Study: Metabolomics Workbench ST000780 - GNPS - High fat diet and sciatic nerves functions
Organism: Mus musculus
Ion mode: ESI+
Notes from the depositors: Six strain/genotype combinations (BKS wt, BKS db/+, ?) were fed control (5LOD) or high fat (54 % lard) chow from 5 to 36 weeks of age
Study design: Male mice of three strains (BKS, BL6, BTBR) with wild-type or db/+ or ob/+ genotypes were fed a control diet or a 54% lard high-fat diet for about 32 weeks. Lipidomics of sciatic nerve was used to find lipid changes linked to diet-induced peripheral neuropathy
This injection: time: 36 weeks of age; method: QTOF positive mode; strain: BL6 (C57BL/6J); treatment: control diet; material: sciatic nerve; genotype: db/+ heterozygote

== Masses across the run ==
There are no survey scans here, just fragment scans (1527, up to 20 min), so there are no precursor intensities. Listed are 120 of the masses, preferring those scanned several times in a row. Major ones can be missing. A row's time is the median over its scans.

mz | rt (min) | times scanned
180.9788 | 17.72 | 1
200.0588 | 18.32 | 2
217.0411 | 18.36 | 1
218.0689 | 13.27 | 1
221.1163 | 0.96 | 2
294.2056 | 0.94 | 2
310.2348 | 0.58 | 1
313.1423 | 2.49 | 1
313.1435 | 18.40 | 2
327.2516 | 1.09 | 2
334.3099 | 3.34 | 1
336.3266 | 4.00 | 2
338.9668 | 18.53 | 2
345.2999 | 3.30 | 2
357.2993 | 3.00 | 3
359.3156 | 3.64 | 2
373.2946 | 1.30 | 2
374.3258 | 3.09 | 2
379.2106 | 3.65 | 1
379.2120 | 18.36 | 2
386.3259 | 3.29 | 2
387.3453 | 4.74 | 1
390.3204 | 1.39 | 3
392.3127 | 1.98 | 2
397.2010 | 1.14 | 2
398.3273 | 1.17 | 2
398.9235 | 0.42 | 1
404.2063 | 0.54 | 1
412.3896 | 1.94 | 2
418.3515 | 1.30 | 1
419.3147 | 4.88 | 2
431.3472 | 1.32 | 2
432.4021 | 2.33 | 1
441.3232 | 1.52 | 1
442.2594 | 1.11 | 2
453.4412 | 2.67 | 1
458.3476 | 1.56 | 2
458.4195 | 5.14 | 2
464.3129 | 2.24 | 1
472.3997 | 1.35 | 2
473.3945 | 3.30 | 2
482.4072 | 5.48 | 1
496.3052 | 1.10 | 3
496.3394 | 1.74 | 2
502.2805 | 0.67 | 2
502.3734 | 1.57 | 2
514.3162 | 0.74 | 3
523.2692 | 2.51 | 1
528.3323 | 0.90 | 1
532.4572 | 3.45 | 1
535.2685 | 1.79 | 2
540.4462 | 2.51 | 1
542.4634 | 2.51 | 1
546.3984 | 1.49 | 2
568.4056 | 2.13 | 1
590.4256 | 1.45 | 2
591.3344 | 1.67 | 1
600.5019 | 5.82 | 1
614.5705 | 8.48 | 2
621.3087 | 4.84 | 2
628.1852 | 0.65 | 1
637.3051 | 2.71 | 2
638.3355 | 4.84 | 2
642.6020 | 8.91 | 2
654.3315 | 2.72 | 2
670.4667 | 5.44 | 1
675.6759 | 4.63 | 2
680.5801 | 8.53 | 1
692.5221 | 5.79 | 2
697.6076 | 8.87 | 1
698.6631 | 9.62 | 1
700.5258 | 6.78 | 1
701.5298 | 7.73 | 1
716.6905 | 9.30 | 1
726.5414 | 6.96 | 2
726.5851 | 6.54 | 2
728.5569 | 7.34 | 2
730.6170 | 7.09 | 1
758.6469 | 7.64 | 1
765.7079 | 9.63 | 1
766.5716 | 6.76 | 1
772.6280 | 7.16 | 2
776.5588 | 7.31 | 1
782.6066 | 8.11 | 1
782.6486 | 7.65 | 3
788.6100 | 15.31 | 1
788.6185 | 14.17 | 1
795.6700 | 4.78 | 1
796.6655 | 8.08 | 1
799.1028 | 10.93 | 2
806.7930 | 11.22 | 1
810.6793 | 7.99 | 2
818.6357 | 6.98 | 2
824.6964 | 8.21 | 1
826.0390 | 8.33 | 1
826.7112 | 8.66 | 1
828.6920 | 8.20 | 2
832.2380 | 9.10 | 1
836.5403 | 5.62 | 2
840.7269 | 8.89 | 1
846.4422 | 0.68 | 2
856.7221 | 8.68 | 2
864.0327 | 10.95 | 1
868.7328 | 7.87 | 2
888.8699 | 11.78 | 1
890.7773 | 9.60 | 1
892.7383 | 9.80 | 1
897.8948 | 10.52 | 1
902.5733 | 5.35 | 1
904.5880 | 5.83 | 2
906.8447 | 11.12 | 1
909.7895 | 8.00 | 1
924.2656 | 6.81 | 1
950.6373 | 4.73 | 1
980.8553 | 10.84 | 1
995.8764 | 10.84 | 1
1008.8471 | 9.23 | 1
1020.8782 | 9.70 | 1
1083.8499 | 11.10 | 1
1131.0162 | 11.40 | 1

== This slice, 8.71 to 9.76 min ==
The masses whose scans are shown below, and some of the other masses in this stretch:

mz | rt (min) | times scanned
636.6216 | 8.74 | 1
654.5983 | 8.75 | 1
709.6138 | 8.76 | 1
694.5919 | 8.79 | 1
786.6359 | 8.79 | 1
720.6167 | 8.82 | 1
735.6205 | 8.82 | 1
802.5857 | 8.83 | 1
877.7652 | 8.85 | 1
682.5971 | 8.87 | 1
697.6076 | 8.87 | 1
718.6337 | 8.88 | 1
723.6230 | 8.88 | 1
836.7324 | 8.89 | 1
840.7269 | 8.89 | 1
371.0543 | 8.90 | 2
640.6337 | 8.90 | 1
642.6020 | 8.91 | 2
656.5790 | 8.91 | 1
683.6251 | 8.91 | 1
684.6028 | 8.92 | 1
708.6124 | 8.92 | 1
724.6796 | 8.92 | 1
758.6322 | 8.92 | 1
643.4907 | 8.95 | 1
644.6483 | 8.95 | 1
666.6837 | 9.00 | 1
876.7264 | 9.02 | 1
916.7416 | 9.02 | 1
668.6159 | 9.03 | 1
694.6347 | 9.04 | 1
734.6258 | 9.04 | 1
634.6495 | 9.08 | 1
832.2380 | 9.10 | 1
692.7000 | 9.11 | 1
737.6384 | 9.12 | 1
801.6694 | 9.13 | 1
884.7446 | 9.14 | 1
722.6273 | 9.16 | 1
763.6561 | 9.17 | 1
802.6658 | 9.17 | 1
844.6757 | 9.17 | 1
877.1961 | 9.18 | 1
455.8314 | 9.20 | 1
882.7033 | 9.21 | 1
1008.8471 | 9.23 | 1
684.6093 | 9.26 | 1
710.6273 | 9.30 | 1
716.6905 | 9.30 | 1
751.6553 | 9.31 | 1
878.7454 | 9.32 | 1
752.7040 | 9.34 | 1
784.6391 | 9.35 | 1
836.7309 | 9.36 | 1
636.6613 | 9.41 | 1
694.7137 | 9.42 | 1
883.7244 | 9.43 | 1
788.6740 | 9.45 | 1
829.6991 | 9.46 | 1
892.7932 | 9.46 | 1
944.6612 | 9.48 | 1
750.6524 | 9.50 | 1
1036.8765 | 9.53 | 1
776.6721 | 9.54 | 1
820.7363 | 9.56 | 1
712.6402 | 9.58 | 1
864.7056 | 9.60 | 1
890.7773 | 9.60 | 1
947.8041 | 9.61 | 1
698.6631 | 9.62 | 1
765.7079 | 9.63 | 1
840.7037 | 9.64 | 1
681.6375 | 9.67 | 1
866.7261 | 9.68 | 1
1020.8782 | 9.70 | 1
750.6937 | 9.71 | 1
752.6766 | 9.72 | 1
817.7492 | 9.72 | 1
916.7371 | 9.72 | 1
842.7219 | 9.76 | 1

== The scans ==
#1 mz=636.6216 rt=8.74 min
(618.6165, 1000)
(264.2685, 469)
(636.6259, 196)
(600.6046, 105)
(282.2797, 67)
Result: Likely formula C41H81NO3 ([M+H]+, ion C41H82NO3+). Class: Sphingolipids.
Assigned peaks: 264.2685 C18H34N+; 282.2797 C18H36NO+; 600.6046 C41H78NO+; 618.6165 C41H80NO2+; 636.6259 C41H82NO3+ (precursor)

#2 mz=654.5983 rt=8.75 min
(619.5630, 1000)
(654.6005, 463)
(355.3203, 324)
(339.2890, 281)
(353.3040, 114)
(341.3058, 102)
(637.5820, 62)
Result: Lipid: DG 37:1 (C40H76O5, [M+NH4]+). Sum composition; the individual chains are not resolved.
Assigned peaks: 339.2890 C21H39O3+; 341.3058 C21H41O3+; 353.3040 C22H41O3+; 355.3203 C22H43O3+; 619.5630 C40H75O4+; 637.5820 C40H77O5+; 654.6005 C40H80NO5+ (precursor)

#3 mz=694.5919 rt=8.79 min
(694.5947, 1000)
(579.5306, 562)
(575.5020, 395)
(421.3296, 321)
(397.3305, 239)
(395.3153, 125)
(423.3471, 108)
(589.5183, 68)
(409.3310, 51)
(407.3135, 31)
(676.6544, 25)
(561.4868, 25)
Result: The ion is C42H80NO6+. Class: Glycerolipids.
Assigned peaks: 395.3153 C24H43O4+; 397.3305 C24H45O4+; 407.3135 C25H43O4+; 409.3310 C25H45O4+; 421.3296 C26H45O4+; 423.3471 C26H47O4+; 561.4868 C36H65O4+; 575.5020 C37H67O4+; 589.5183 C38H69O4+; 694.5947 C42H80NO6+ (precursor)

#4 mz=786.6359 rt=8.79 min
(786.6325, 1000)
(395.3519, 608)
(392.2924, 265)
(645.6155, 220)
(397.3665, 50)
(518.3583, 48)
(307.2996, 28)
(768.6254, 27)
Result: Likely formula C45H88NO7P ([M+H]+, ion C45H89NO7P+). Class: Glycerophospholipids.
Assigned peaks: 307.2996 C21H39O+; 392.2924 C20H43NO4P+; 395.3519 C25H47O3+; 397.3665 C25H49O3+; 518.3583 C27H53NO6P+; 645.6155 C43H81O3+; 768.6254 C45H87NO6P+; 786.6325 C45H89NO7P+ (precursor)

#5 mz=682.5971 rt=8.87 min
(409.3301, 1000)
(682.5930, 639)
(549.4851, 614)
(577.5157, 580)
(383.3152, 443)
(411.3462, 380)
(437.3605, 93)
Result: [M+NH4]+ of TG 38:1, C41H76O6 (rule-based lipid annotation).
Assigned peaks: 383.3152 C23H43O4+; 409.3301 C25H45O4+; 411.3462 C25H47O4+; 437.3605 C27H49O4+; 549.4851 C35H65O4+; 577.5157 C37H69O4+; 682.5930 C41H80NO6+ (precursor)

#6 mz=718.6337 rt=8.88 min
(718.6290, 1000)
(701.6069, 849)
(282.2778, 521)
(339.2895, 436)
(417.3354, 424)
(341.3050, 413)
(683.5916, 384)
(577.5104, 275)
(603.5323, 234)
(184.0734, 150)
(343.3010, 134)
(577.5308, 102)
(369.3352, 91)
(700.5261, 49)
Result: Formula only (level 4): ion C45H84NO5+; adduct uncertain.
Assigned peaks: 282.2778 C18H36NO+; 339.2895 C21H39O3+; 341.3050 C21H41O3+; 343.3010 C24H39O+; 369.3352 C23H45O3+; 417.3354 C27H45O3+; 603.5323 C39H71O4+; 701.6069 C45H81O5+; 718.6290 C45H84NO5+ (precursor)

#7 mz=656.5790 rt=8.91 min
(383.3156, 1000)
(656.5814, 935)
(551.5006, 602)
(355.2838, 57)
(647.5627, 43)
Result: Lipid: TG 36:0 (C39H74O6, [M+NH4]+).
Assigned peaks: 355.2838 C21H39O4+; 383.3156 C23H43O4+; 551.5006 C35H67O4+; 656.5814 C39H78NO6+ (precursor)

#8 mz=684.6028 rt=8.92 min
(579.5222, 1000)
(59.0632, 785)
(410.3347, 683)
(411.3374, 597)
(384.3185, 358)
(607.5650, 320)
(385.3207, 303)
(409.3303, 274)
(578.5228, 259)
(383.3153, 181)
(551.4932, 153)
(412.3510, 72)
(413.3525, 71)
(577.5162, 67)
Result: The ion is C41H80NO6+. Class: Glycerolipids. The selected precursor is its M+2 isotope peak.

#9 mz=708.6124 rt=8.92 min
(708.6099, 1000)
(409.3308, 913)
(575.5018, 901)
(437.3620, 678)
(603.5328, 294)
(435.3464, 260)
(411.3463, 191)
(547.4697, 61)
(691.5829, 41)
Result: [M+NH4]+ of TG 40:2, C43H78O6 (rule-based lipid annotation).
Assigned peaks: 409.3308 C25H45O4+; 411.3463 C25H47O4+; 435.3464 C27H47O4+; 437.3620 C27H49O4+; 547.4697 C35H63O4+; 575.5018 C37H67O4+; 603.5328 C39H71O4+; 708.6099 C43H82NO6+ (precursor)

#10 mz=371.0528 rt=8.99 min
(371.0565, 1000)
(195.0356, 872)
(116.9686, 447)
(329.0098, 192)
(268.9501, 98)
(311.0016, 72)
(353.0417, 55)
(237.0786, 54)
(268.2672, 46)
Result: Likely metal adduct ion.

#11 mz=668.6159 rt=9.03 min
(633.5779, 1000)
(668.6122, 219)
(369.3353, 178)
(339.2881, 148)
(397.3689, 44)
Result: Likely formula C41H78O5 ([M+NH4]+, ion C41H82NO5+). Class: Glycerolipids.
Assigned peaks: 339.2881 C21H39O3+; 369.3353 C23H45O3+; 397.3689 C25H49O3+; 633.5779 C41H77O4+

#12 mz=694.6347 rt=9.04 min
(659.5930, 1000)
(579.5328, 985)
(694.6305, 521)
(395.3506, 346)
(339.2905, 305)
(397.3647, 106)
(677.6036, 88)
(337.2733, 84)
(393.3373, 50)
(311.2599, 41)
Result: Fragments are those of a diacylglycerol. Mass fits DG 18:1_22:1, C43H80O5, as [M+NH4]+.
Assigned peaks: 311.2599 C19H35O3+; 337.2733 C21H37O3+; 339.2905 C21H39O3+; 393.3373 C25H45O3+; 395.3506 C25H47O3+; 579.5328 C37H71O4+; 694.6305 C43H84NO5+ (precursor)

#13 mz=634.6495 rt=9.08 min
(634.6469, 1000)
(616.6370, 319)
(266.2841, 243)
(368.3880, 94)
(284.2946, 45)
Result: The ion is C42H84NO2+.
Assigned peaks: 266.2841 C18H36N+; 284.2946 C18H38NO+; 368.3880 C24H50NO+; 616.6370 C42H82NO+; 634.6469 C42H84NO2+ (precursor)

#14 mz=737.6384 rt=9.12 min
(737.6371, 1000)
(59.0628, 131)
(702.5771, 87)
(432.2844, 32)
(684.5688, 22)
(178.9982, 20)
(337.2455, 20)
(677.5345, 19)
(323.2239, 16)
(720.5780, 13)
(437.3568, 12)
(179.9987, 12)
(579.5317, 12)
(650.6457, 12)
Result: Best ion formula, uncertain: C44H85N2O6+. Another ion of the same compound would help confirm this.

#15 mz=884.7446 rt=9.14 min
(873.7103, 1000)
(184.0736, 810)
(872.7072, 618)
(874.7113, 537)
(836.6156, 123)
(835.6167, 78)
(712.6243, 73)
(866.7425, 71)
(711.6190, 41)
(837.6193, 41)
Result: ether phosphatidylcholine; PC O-44:2; C52H102NO7P; [M+H]+.
Assigned peaks: 184.0736 C5H15NO4P+; 866.7425 C52H101NO6P+

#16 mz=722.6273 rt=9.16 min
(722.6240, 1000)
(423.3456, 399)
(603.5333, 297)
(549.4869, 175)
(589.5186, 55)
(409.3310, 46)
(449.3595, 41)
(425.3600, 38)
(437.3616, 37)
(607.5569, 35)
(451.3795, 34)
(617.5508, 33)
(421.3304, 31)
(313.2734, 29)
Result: Level 3: TG 41:2 | C44H80O6 | [M+NH4]+. Only the total of carbons and double bonds is known.
Assigned peaks: 313.2734 C19H37O3+; 409.3310 C25H45O4+; 421.3304 C26H45O4+; 423.3456 C26H47O4+; 425.3600 C26H49O4+; 437.3616 C27H49O4+; 451.3795 C28H51O4+; 549.4869 C35H65O4+; 589.5186 C38H69O4+; 603.5333 C39H71O4+; 617.5508 C40H73O4+; 722.6240 C44H84NO6+ (precursor)

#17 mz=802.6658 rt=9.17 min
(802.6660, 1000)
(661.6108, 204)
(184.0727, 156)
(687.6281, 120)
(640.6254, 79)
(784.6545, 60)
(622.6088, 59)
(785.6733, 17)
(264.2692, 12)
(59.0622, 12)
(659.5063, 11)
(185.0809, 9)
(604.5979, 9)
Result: ether phosphatidylcholine; PC O-38:1; C46H92NO7P; [M+H]+.
Assigned peaks: 184.0727 C5H15NO4P+; 185.0809 C9H13O4+; 264.2692 C18H34N+; 640.6254 C40H82NO4+; 659.5063 C37H72O7P+; 687.6281 C45H83O4+; 784.6545 C46H91NO6P+; 802.6660 C46H93NO7P+ (precursor)

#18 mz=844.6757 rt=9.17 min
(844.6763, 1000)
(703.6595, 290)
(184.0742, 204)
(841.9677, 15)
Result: The ion is C48H95NO8P+. Class: Glycerophospholipids.
Assigned peaks: 184.0742 C5H15NO4P+; 703.6595 C46H87O4+; 844.6763 C48H95NO8P+ (precursor)

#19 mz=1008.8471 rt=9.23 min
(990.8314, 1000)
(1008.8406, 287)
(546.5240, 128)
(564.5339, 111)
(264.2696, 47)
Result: Likely formula C60H113NO10 ([M+H]+, ion C60H114NO10+). Class: Sphingolipids.
Assigned peaks: 264.2696 C18H34N+; 564.5339 C36H70NO3+; 990.8314 C60H112NO9+; 1008.8406 C60H114NO10+ (precursor)
Chance of each structure for C60H113NO10 [M+H]+: CCCCCCC=CCCCCCCCCCC(=O)OC1C(OCC(NC(=O)C(O)CCCCCCCCCCCCCCCC)C(O)C=CCCCCCCCCCCCCC)OC(CO)C(O)C1O 0.50; something else 0.50

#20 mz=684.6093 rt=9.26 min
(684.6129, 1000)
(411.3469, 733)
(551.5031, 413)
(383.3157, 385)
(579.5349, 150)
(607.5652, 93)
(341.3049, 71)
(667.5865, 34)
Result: Lipid: TG 38:0 (C41H78O6, [M+NH4]+).
Assigned peaks: 341.3049 C21H41O3+; 383.3157 C23H43O4+; 411.3469 C25H47O4+; 551.5031 C35H67O4+; 579.5349 C37H71O4+; 607.5652 C39H75O4+; 667.5865 C41H79O6+; 684.6129 C41H82NO6+ (precursor)

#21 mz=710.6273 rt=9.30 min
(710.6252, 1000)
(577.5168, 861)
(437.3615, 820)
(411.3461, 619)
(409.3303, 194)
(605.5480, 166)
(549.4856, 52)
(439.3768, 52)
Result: Level 3: TG 40:1 | C43H80O6 | [M+NH4]+.
Assigned peaks: 409.3303 C25H45O4+; 411.3461 C25H47O4+; 437.3615 C27H49O4+; 439.3768 C27H51O4+; 549.4856 C35H65O4+; 577.5168 C37H69O4+; 605.5480 C39H73O4+; 710.6252 C43H84NO6+ (precursor)

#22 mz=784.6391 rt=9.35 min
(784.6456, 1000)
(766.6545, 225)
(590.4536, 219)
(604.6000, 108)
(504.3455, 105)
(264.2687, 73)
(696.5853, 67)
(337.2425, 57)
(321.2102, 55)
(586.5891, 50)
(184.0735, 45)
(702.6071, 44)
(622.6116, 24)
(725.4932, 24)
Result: Best ion formula, uncertain: C47H87NNaO6+. Another ion of the same compound would help confirm this.
Assigned peaks: 622.6116 C40H80NO3+; 784.6456 C47H87NNaO6+ (precursor)

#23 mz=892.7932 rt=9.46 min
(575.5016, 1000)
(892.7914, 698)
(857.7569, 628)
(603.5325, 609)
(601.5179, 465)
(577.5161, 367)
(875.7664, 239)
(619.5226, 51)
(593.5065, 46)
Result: Likely formula C55H102O7 ([M+NH4]+, ion C55H106NO7+). Class: Glycerolipids.
Assigned peaks: 575.5016 C37H67O4+; 577.5161 C37H69O4+; 603.5325 C39H71O4+; 857.7569 C55H101O6+; 875.7664 C55H103O7+; 892.7914 C55H106NO7+ (precursor)

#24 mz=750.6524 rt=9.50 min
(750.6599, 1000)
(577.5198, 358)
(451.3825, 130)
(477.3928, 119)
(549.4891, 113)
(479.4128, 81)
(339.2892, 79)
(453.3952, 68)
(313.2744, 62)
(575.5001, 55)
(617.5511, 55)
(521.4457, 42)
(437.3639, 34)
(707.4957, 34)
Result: Likely formula C46H84O6 ([M+NH4]+, ion C46H88NO6+). Class: Glycerolipids.
Assigned peaks: 313.2744 C19H37O3+; 339.2892 C21H39O3+; 437.3639 C27H49O4+; 451.3825 C28H51O4+; 453.3952 C28H53O4+; 477.3928 C30H53O4+; 479.4128 C30H55O4+; 549.4891 C35H65O4+; 575.5001 C37H67O4+; 577.5198 C37H69O4+; 617.5511 C40H73O4+; 750.6599 C46H88NO6+ (precursor)

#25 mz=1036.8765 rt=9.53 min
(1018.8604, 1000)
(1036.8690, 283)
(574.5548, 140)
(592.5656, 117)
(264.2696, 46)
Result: Likely formula C62H117NO10 ([M+H]+, ion C62H118NO10+). Class: Sphingolipids.
Assigned peaks: 264.2696 C18H34N+; 574.5548 C38H72NO2+; 592.5656 C38H74NO3+; 1018.8604 C62H116NO9+; 1036.8690 C62H118NO10+ (precursor)

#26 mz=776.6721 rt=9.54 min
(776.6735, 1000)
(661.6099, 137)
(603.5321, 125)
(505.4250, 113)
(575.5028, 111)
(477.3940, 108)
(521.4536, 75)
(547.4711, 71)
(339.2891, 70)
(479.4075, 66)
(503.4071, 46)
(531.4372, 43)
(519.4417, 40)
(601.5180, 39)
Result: The ion is C48H90NO6+. Class: Glycerolipids.
Assigned peaks: 339.2891 C21H39O3+; 477.3940 C30H53O4+; 479.4075 C30H55O4+; 503.4071 C32H55O4+; 505.4250 C32H57O4+; 519.4417 C33H59O4+; 521.4536 C33H61O4+; 547.4711 C35H63O4+; 575.5028 C37H67O4+; 601.5180 C39H69O4+; 603.5321 C39H71O4+; 661.6099 C43H81O4+; 776.6735 C48H90NO6+ (precursor)

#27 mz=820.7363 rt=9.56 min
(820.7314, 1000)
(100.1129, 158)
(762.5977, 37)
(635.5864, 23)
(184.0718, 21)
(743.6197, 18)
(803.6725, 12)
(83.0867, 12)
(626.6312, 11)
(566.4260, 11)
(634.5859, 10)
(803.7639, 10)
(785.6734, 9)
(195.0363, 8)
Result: Small ions: 100.1129 C6H14N+, 83.0867 C6H11+.

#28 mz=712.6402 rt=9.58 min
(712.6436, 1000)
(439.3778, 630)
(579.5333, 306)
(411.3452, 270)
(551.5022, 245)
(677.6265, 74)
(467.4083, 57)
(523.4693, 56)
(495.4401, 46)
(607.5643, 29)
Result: [M+NH4]+ of TG 40:0, C43H82O6 (rule-based lipid annotation).
Assigned peaks: 411.3452 C25H47O4+; 439.3778 C27H51O4+; 467.4083 C29H55O4+; 495.4401 C31H59O4+; 523.4693 C33H63O4+; 551.5022 C35H67O4+; 579.5333 C37H71O4+; 607.5643 C39H75O4+; 712.6436 C43H86NO6+ (precursor)

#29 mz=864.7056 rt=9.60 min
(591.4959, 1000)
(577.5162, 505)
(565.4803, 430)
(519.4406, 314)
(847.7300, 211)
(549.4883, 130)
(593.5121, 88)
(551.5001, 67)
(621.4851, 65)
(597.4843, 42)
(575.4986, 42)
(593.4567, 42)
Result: Level 3: TG 52:8 | C55H90O6 | [M+NH4]+.
Assigned peaks: 519.4406 C33H59O4+; 549.4883 C35H65O4+; 565.4803 C35H65O5+; 577.5162 C37H69O4+; 591.4959 C37H67O5+; 593.4567 C39H61O4+; 593.5121 C37H69O5+; 597.4843 C39H65O4+; 621.4851 C41H65O4+

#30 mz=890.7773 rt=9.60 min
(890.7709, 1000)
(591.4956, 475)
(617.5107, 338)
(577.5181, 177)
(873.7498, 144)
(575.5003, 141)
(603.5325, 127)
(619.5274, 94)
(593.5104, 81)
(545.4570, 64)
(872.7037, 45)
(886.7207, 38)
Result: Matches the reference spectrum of TG 52:3;O: C55H100O7, ion [M+NH4]+. Sum composition; the individual chains are not resolved.
Assigned peaks: 575.5003 C37H67O4+; 577.5181 C37H69O4+; 591.4956 C37H67O5+; 603.5325 C39H71O4+; 617.5107 C39H69O5+

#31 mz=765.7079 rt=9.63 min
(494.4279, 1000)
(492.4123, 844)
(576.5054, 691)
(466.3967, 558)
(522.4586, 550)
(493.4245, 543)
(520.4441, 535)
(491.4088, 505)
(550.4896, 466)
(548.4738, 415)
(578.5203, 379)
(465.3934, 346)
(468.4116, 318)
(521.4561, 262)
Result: Best ion formula, uncertain: C47H93N2O5+. Another ion of the same compound would help confirm this. Much of the strong signal is not assigned to this ion.

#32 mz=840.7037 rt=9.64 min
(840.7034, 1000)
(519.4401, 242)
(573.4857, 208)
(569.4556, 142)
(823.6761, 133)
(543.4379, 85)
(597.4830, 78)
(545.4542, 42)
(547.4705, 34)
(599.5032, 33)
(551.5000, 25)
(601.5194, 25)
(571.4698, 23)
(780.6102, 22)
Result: The ion is C53H94NO6+.
Assigned peaks: 519.4401 C33H59O4+; 543.4379 C35H59O4+; 545.4542 C35H61O4+; 547.4705 C35H63O4+; 569.4556 C37H61O4+; 571.4698 C37H63O4+; 573.4857 C37H65O4+; 599.5032 C39H67O4+; 601.5194 C39H69O4+; 840.7034 C53H94NO6+ (precursor)

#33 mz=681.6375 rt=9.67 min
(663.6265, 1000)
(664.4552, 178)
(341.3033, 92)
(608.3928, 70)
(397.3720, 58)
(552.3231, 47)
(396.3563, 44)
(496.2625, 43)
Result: Best ion formula, uncertain: C43H85O5+.
Assigned peaks: 341.3033 C21H41O3+; 663.6265 C43H83O4+

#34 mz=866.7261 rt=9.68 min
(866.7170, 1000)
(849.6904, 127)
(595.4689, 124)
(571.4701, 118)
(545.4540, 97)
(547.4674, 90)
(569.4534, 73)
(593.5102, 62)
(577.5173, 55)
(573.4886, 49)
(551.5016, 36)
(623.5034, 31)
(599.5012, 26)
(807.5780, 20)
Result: Level 4: C55H96NO6+.
Assigned peaks: 545.4540 C35H61O4+; 551.5016 C35H67O4+; 569.4534 C37H61O4+; 571.4701 C37H63O4+; 573.4886 C37H65O4+; 577.5173 C37H69O4+; 595.4689 C39H63O4+; 599.5012 C39H67O4+; 623.5034 C41H67O4+; 866.7170 C55H96NO6+ (precursor)

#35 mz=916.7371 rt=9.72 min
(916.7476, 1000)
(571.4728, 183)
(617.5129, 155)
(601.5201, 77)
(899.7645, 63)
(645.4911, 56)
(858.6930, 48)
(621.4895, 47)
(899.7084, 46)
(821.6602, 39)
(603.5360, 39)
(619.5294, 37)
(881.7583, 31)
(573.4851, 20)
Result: The ion is C59H98NO6+. Class: Glycerolipids.
Assigned peaks: 571.4728 C37H63O4+; 573.4851 C37H65O4+; 601.5201 C39H69O4+; 603.5360 C39H71O4+; 617.5129 C39H69O5+; 619.5294 C39H71O5+; 621.4895 C41H65O4+; 645.4911 C43H65O4+; 858.6930 C56H92NO5+; 899.7084 C59H95O6+; 916.7476 C59H98NO6+ (precursor)

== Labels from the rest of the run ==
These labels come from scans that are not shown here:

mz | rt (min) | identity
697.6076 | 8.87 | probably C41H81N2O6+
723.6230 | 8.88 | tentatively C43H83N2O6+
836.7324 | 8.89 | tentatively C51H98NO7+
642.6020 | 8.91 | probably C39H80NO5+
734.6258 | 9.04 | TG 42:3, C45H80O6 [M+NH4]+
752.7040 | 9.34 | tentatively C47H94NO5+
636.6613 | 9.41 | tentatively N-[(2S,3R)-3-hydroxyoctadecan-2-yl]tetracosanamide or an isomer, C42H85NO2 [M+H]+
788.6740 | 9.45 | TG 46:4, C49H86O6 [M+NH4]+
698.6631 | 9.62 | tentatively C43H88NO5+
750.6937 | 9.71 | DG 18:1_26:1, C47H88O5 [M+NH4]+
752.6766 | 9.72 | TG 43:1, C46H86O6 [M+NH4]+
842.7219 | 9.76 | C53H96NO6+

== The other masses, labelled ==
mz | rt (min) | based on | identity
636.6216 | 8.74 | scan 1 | probably C41H81NO3 [M+H]+
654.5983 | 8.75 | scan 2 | DG 37:1, C40H76O5 [M+NH4]+
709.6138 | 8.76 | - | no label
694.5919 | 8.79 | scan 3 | C42H80NO6+
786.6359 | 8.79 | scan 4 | probably C45H88NO7P [M+H]+
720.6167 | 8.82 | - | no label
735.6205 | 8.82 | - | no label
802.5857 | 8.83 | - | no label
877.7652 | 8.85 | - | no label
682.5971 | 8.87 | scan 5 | TG 38:1, C41H76O6 [M+NH4]+
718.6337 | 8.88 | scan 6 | C45H84NO5+
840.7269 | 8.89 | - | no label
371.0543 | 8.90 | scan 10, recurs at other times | probably a metal adduct ion (perhaps background, or a peak's tail)
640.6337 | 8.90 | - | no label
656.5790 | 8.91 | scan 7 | TG 36:0, C39H74O6 [M+NH4]+
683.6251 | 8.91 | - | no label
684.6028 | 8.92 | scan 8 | perhaps an isotope peak of C41H80NO6+
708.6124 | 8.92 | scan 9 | TG 40:2, C43H78O6 [M+NH4]+
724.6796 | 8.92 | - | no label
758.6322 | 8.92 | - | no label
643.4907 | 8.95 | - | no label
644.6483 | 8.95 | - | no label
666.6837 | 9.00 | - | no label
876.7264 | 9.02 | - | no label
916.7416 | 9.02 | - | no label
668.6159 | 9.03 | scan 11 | probably C41H78O5 [M+NH4]+
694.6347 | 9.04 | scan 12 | DG 18:1_22:1, C43H80O5 [M+NH4]+
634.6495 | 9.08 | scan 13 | C42H84NO2+
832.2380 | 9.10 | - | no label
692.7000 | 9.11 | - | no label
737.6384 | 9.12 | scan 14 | tentatively C44H85N2O6+
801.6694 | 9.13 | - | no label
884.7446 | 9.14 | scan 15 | PC O-44:2, C52H102NO7P [M+H]+
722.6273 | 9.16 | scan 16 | TG 41:2, C44H80O6 [M+NH4]+
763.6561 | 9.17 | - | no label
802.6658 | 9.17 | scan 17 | PC O-38:1, C46H92NO7P [M+H]+
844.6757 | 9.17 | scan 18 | C48H95NO8P+
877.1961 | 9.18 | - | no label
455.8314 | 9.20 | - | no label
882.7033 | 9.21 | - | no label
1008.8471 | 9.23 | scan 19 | probably C60H113NO10 [M+H]+
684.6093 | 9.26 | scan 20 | TG 38:0, C41H78O6 [M+NH4]+
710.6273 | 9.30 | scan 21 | TG 40:1, C43H80O6 [M+NH4]+
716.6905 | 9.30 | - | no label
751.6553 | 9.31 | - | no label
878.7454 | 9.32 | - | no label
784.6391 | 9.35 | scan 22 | tentatively C47H87NNaO6+
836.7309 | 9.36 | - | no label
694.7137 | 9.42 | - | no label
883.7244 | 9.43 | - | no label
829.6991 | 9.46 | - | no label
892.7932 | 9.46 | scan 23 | probably C55H102O7 [M+NH4]+
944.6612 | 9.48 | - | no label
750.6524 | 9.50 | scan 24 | probably C46H84O6 [M+NH4]+
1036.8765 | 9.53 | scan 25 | probably C62H117NO10 [M+H]+
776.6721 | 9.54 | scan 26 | C48H90NO6+
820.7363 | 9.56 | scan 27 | no label
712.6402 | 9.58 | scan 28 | TG 40:0, C43H82O6 [M+NH4]+
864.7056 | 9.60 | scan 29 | TG 52:8, C55H90O6 [M+NH4]+
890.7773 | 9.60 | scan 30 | putatively TG 52:3;O, C55H100O7 [M+NH4]+
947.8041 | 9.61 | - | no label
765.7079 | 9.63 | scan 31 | tentatively C47H93N2O5+ (the spectrum may be mixed)
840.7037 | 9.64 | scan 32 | C53H94NO6+
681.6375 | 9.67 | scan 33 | tentatively C43H85O5+
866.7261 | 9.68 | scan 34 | C55H96NO6+
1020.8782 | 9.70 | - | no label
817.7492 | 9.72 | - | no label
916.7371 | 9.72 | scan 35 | C59H98NO6+